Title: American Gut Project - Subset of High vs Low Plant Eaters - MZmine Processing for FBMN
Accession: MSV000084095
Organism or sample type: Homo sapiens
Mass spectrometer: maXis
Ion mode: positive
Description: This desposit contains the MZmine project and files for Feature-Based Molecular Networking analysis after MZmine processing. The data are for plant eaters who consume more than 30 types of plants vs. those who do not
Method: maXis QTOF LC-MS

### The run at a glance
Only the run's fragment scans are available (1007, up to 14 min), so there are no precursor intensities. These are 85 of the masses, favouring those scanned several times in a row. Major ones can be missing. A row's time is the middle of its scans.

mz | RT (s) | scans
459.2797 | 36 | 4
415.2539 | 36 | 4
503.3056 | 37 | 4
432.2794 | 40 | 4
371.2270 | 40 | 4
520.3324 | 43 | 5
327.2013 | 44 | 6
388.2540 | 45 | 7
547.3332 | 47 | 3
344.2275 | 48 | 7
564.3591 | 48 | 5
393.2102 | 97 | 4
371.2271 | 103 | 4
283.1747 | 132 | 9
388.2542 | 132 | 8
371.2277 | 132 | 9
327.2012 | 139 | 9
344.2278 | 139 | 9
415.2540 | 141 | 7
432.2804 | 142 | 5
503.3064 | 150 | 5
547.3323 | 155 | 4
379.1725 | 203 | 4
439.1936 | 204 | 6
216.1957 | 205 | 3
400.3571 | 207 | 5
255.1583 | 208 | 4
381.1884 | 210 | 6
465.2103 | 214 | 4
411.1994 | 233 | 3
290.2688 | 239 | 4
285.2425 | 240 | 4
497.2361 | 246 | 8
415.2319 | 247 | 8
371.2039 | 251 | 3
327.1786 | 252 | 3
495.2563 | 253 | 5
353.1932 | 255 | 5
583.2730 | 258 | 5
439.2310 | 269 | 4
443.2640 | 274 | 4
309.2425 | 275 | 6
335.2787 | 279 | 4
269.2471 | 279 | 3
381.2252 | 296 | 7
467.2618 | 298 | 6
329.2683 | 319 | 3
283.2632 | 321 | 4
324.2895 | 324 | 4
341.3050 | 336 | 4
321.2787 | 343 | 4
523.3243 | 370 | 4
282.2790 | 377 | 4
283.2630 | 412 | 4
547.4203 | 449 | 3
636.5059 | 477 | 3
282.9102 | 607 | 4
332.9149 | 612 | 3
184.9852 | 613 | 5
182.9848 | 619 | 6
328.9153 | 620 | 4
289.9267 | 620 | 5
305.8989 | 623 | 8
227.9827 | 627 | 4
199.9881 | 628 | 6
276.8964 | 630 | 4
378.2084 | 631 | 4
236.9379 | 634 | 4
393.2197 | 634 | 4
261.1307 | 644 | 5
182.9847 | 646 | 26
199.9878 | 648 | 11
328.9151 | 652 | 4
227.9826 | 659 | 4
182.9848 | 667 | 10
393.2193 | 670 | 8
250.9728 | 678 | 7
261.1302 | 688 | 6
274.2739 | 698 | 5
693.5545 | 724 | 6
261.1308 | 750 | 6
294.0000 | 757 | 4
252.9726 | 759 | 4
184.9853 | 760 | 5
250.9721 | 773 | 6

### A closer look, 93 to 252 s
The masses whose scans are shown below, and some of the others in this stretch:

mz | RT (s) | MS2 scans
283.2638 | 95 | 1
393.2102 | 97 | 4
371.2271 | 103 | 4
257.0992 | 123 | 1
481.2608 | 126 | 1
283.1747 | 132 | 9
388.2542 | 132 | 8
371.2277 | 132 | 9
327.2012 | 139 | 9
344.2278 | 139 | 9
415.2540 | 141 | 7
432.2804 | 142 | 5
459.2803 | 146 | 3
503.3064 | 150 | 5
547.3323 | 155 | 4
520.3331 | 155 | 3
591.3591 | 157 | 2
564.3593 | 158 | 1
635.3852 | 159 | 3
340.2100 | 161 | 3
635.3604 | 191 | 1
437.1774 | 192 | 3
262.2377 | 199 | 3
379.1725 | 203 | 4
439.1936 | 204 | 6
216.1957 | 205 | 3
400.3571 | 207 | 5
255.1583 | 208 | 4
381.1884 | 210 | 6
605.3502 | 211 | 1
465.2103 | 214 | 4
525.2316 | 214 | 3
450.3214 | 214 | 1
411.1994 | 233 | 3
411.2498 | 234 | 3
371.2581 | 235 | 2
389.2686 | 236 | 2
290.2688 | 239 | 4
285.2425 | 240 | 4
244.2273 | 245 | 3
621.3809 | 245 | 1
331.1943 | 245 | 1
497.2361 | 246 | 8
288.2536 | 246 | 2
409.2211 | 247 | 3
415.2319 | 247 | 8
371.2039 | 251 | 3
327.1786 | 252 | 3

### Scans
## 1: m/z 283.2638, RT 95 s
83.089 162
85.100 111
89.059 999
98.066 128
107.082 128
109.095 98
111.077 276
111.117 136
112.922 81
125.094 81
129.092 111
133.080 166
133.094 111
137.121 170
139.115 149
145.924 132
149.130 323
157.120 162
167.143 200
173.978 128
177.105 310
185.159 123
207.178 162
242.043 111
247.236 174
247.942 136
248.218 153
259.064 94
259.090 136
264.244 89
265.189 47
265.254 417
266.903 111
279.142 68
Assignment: Tentative composition C18H35O2+. Some main peaks are unassigned, so the spectrum may be mixed.

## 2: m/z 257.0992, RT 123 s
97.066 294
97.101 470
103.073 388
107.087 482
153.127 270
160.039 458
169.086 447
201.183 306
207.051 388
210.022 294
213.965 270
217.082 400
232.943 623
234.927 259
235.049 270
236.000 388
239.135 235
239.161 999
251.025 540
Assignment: Low-mass fragments fit 97.101 C7H13+. No formula scored well. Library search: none.

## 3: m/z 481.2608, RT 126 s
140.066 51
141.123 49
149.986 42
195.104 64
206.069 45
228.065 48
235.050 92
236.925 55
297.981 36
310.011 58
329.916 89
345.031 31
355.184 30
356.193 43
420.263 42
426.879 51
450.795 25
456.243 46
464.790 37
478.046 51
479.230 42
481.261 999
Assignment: Composition C20H42NaO11+; not identified further. This ion alone may not settle the call.

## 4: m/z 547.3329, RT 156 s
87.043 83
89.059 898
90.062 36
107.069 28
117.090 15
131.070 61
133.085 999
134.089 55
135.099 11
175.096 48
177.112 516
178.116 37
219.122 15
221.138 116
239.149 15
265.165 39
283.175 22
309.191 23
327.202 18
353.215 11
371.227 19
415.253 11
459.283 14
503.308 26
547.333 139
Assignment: [M+H]+ of C24H50O13, probably dodecaethylene glycol, OCCOCCOCCOCCOCCOCCOCCOCCOCCOCCOCCOCCO. (p = 0.71).
Ranked candidates for C24H50O13 [M+H]+: dodecaethylene glycol, OCCOCCOCCOCCOCCOCCOCCOCCOCCOCCOCCOCCO 0.71 | none of these 0.29
Annotated peaks: 547.333 C24H51O13+ precursor | 221.138 C10H21O5+ from *CCOCCOCCOCCOCCO | 177.112 C8H17O4+ from *CCOCCOCCOCCO | 175.096 C8H15O4+ | 133.085 C6H13O3+ from *CCOCCOCCO | 131.070 C6H11O3+ | 89.059 C4H9O2+ from *CCOCCO | 87.043 C4H7O2+

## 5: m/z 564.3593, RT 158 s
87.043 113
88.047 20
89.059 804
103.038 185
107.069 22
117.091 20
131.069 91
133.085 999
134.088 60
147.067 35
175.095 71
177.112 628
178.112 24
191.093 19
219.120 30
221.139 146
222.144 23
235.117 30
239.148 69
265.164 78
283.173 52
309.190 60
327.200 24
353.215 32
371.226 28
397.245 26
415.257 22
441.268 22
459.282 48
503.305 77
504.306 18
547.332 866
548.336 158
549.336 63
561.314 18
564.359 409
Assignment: Elutes with scan 4, and the two masses fit one molecule, C24H50O13, as [M+H]+ there and [M+NH4]+ here. Level 3: C24H50O13 | [M+NH4]+ | dodecaethylene glycol or isomer | OCCOCCOCCOCCOCCOCCOCCOCCOCCOCCOCCOCCO.
Annotated peaks: 564.359 C24H54NO13+ precursor | 547.332 C24H51O13+ | 503.305 C22H47O12+ | 309.190 C14H29O7+ | 265.164 C12H25O6+ | 221.139 C13H19NO2+• | 177.112 C8H17O4+ | 175.095 C8H15O4+ | 133.085 C6H13O3+ | 131.069 C6H11O3+ | 117.091 C6H13O2+ | 89.059 C4H9O2+ | 87.043 C4H7O2+

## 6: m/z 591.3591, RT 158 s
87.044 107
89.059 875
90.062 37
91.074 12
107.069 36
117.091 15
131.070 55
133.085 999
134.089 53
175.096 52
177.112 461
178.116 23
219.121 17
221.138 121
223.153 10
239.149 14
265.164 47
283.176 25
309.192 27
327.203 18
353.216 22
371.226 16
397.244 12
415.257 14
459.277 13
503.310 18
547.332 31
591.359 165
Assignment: C26H54O14, seen as [M+H]+. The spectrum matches HO-PEG13-OH, OCCOCCOCCOCCOCCOCCOCCOCCOCCOCCOCCOCCOCCO (MSI level 2).
Annotated peaks: 591.359 C26H55O14+ precursor | 265.164 C12H25O6+ from *CCOCCOCCOCCOCCOCCO | 223.153 C10H23O5+ from *CCOCCOCCOCCOCCO | 221.138 C10H21O5+ from *CCOCCOCCOCCOCCO | 177.112 C8H17O4+ from *CCOCCOCCOCCO | 175.096 C8H15O4+ | 133.085 C6H13O3+ from *CCOCCOCCO | 131.070 C6H11O3+ | 117.091 C6H13O2+ | 89.059 C4H9O2+ from *CCOCCO | 87.044 C4H7O2+

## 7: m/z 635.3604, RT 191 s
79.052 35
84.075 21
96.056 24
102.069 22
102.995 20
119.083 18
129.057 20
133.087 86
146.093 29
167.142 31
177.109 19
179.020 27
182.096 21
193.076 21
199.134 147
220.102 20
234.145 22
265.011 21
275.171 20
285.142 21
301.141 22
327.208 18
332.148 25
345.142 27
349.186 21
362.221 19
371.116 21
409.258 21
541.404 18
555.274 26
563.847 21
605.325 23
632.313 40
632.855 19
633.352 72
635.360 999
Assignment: Low-mass fragments fit 167.142 C11H19O+. No formula scored well. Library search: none.

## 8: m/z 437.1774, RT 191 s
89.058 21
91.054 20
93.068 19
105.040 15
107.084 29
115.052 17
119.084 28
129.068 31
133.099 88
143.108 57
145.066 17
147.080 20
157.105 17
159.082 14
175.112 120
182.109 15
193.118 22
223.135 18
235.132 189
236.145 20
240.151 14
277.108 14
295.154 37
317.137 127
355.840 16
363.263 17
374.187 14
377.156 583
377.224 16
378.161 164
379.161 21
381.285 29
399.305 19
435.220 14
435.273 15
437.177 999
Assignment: C20H30NaO9+; most likely C20H30O9 as [M+Na]+. No structure assigned. (p = 0.95).
Ranked candidates for C20H30O9 [M+Na]+: C=C(CCOC(C)=O)CC1CC(OC(C)=O)C(OC(C)=O)C(CCOC(C)=O)O1 0.11 | CC(=O)OC(C)CC(CC(CC1CC2CC(CC(=O)O2)O1)OC(C)=O)OC(C)=O (in silico) 0.09 | CC(=O)OC(C)CC(CC(CC1CC(OC(C)=O)C=CO1)OC(C)=O)OC(C)=O (in silico) 0.05 | C=CC(CC(COC(C)=O)OC(C)=O)OC(C=C)CC(COC(C)=O)OC(C)=O 0.04 | none of these 0.71
Annotated peaks: 437.177 C20H30NaO9+ precursor | 377.156 C18H26NaO7+ | 317.137 C18H21O5+ | 295.154 C16H23O5+ | 235.132 C14H19O3+ | 129.068 C10H9+ | 119.084 C9H11+

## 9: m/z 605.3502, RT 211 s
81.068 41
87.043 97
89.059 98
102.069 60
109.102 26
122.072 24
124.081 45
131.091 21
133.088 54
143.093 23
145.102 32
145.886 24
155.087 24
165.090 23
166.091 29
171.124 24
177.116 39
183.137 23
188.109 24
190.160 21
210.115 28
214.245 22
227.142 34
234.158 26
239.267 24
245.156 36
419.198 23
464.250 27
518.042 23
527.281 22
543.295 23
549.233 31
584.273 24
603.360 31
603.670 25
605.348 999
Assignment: Low-mass fragments fit 89.059 C4H9O2+, 87.043 C4H7O2+. Often a marker: 89.059 (polyethylene glycol unit); isomers are possible. No formula scored well. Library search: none.

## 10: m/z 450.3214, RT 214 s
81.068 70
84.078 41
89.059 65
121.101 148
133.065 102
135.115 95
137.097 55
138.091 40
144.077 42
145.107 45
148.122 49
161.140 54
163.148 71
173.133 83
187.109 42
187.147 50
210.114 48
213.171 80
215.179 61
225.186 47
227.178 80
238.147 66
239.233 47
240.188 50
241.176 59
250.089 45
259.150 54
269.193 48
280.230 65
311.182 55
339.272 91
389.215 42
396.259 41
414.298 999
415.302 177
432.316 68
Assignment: [M+H]+ of C26H43NO5; best candidate, uncertain: glycodeoxycholic acid, CC(CCC(=O)NCC(=O)O)C1CCC2C3CCC4CC(O)CCC4(C)C3CC(O)C12C. (p = 0.58). Likely class: Steroids and steroid derivatives.
Ranked candidates for C26H43NO5 [M+H]+: glycodeoxycholic acid, CC(CCC(=O)NCC(=O)O)C1CCC2C3CCC4CC(O)CCC4(C)C3CC(O)C12C 0.58 | Glycohyodeoxycholic acid, CC(CCC(=O)NCC(=O)O)C1CCC2C3CC(O)C4CC(O)CCC4(C)C3CCC12C 0.07 | none of these 0.35
Annotated peaks: 414.298 C26H40NO3+ | 311.182 C17H27O5+ | 227.178 C17H23+ | 187.147 C14H19+ | 163.148 C12H19+ | 138.091 C8H12NO+ | 121.101 C9H13+

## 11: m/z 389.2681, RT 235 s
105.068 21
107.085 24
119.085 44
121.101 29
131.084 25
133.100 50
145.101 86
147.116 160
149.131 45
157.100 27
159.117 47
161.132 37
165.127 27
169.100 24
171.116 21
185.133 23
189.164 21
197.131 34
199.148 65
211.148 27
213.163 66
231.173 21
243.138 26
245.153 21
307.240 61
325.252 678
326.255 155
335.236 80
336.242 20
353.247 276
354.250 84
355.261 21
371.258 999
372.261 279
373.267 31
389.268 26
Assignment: Composition C24H37O4+; not identified further. (p = 1.00).
Annotated peaks: 389.268 C24H37O4+ precursor | 371.258 C24H35O3+ | 353.247 C24H33O2+ | 335.236 C24H31O+ | 325.252 C23H33O+ | 307.240 C23H31+ | 213.163 C16H21+ | 159.117 C12H15+ | 149.131 C11H17+ | 147.116 C11H15+ | 133.100 C10H13+ | 119.085 C9H11+

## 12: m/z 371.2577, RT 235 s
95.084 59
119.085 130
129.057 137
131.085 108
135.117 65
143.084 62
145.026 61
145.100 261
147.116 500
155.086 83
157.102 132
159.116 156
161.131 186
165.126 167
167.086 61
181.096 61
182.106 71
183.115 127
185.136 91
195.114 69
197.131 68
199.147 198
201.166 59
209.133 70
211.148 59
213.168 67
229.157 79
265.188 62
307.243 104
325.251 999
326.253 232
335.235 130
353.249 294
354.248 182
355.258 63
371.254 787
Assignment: Composition C24H35O3+; not identified further. (p = 1.00).
Annotated peaks: 371.254 C24H35O3+ precursor | 335.235 C24H31O+ | 325.251 C23H33O+ | 229.157 C16H21O+ | 211.148 C16H19+ | 199.147 C15H19+ | 197.131 C15H17+ | 165.126 C11H17O+ | 161.131 C12H17+ | 159.116 C12H15+ | 147.116 C11H15+ | 145.100 C11H13+ | 143.084 C11H11+ | 135.117 C10H15+ | 131.085 C10H11+ | 119.085 C9H11+ | 95.084 C7H11+

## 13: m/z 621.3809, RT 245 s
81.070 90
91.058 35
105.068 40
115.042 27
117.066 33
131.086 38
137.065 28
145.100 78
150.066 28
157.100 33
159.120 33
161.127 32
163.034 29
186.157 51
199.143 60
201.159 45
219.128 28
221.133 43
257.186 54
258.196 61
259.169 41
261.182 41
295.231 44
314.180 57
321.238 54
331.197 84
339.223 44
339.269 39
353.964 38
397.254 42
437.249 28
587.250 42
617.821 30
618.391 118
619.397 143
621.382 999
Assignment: Low-mass fragments fit 157.100 C12H13+, 145.100 C11H13+, 81.070 C6H9+. No formula scored well. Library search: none.

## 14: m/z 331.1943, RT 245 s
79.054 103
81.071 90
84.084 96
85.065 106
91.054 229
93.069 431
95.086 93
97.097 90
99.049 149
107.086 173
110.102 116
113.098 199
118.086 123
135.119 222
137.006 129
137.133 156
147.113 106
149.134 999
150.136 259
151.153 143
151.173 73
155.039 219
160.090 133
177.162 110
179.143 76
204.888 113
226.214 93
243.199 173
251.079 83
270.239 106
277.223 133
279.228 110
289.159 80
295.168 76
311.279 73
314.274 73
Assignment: Low-mass fragments fit 118.086 C5H12NO2+, 107.086 C8H11+, 93.069 C7H9+, 91.054 C7H7+, 85.065 C5H9O+, 79.054 C6H7+. Often a marker: 91.054 (benzyl or tropylium); isomers are possible. No formula scored well. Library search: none.

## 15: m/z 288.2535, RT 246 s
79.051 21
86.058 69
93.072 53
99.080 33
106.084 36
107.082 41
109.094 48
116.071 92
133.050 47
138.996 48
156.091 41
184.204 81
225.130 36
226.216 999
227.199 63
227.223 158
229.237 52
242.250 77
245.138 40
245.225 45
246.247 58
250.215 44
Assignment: [M+H]+ of C16H33NO3; probably Lauryl diethanolamide, CCCCCCCCCCCC(=O)N(CCO)CCO or a near isomer. This scan alone may not settle the call. (p = 0.73).
Ranked candidates for C16H33NO3 [M+H]+: Lauryl diethanolamide, CCCCCCCCCCCC(=O)N(CCO)CCO 0.11 | none of these 0.89
Annotated peaks: 227.199 C14H27O2+ | 226.216 C14H28NO+ | 184.204 C12H26N+

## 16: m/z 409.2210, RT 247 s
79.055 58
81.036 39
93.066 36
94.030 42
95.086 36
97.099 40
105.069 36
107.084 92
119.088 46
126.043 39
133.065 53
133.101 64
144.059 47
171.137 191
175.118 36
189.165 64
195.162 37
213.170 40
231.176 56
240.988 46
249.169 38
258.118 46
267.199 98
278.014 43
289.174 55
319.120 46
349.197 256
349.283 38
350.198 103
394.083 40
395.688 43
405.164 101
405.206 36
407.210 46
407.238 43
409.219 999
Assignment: Tentative composition C20H34NaO7+. This scan alone may not settle the call.

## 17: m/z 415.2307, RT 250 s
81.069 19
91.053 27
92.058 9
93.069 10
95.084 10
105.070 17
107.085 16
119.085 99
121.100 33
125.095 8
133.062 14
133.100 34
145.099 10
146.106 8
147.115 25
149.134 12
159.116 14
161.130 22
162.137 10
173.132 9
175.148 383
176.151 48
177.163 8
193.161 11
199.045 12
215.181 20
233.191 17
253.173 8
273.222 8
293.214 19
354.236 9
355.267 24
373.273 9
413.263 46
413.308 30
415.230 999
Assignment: Tentative composition C21H35O8+. This scan alone may not settle the call.

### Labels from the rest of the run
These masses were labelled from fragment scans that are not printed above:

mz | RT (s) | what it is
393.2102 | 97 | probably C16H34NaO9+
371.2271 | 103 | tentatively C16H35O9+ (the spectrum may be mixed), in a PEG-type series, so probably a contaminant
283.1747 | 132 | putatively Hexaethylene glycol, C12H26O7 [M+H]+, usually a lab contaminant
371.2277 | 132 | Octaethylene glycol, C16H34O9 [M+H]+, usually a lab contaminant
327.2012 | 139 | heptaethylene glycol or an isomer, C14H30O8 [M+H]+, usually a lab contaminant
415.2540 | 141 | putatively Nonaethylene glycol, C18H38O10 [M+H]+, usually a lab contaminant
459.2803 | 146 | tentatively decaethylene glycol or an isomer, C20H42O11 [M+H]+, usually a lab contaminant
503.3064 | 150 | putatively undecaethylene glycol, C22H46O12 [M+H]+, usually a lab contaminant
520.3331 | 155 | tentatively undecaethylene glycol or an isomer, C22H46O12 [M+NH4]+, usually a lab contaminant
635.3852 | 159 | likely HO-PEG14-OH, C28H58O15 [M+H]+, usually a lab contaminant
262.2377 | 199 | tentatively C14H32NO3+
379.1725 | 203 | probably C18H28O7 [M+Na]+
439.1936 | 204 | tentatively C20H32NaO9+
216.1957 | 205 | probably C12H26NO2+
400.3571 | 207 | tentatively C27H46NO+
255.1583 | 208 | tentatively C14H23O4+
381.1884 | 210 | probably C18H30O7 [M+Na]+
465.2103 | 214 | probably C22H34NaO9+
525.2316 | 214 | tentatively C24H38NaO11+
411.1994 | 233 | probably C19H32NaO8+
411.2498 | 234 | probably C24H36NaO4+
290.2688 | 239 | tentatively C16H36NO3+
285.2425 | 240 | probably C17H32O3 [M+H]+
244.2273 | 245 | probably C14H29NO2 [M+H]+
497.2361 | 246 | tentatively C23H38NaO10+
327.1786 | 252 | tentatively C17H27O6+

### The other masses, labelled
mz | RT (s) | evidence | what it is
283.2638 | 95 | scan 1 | tentatively C18H35O2+ (the spectrum may be mixed)
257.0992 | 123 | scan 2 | unlabelled
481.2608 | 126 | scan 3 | probably C20H42NaO11+
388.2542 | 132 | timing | probably [M+NH4]+ of the molecule that gives 371.2277 (Octaethylene glycol), usually a lab contaminant
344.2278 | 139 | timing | probably [M+NH4]+ of the molecule that gives 327.2012 (heptaethylene glycol or an isomer), usually a lab contaminant
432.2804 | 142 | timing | probably [M+NH4]+ of the molecule that gives 415.2540 (putatively Nonaethylene glycol), usually a lab contaminant
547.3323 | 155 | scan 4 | likely dodecaethylene glycol, C24H50O13 [M+H]+, usually a lab contaminant
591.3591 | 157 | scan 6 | putatively HO-PEG13-OH, C26H54O14 [M+H]+, usually a lab contaminant
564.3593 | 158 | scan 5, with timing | probably [M+NH4]+ of the molecule that gives 547.3323 (likely dodecaethylene glycol), usually a lab contaminant
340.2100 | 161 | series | probably a PEG-type polymer or detergent, in a series with steps of C2H4O
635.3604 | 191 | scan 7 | unlabelled
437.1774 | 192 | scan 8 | probably C20H30O9 [M+Na]+
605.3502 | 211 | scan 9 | unlabelled
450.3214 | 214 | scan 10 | tentatively glycodeoxycholic acid, C26H43NO5 [M+H]+
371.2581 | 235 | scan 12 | C24H35O3+
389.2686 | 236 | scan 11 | C24H37O4+
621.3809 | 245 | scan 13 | unlabelled
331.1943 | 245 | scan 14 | unlabelled
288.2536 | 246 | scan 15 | likely Lauryl diethanolamide or an isomer, C16H33NO3 [M+H]+, usually a lab contaminant
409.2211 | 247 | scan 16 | tentatively C20H34NaO7+
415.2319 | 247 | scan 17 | tentatively C21H35O8+
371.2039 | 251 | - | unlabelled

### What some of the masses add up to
- At 132 s, 2 masses probably come from one molecule, Octaethylene glycol (C16H34O9), usually a lab contaminant: 371.2277 [M+H]+ and 388.2542 [M+NH4]+.
- At 139 s, 2 masses probably come from one molecule, heptaethylene glycol or an isomer (C14H30O8), usually a lab contaminant: 327.2012 [M+H]+ and 344.2278 [M+NH4]+.
- At 141 s, 2 masses probably come from one molecule, putatively Nonaethylene glycol (C18H38O10), usually a lab contaminant: 415.2540 [M+H]+ and 432.2804 [M+NH4]+.
- At 155 s, 2 masses probably come from one molecule, likely dodecaethylene glycol (C24H50O13), usually a lab contaminant: 547.3323 [M+H]+ and 564.3593 [M+NH4]+.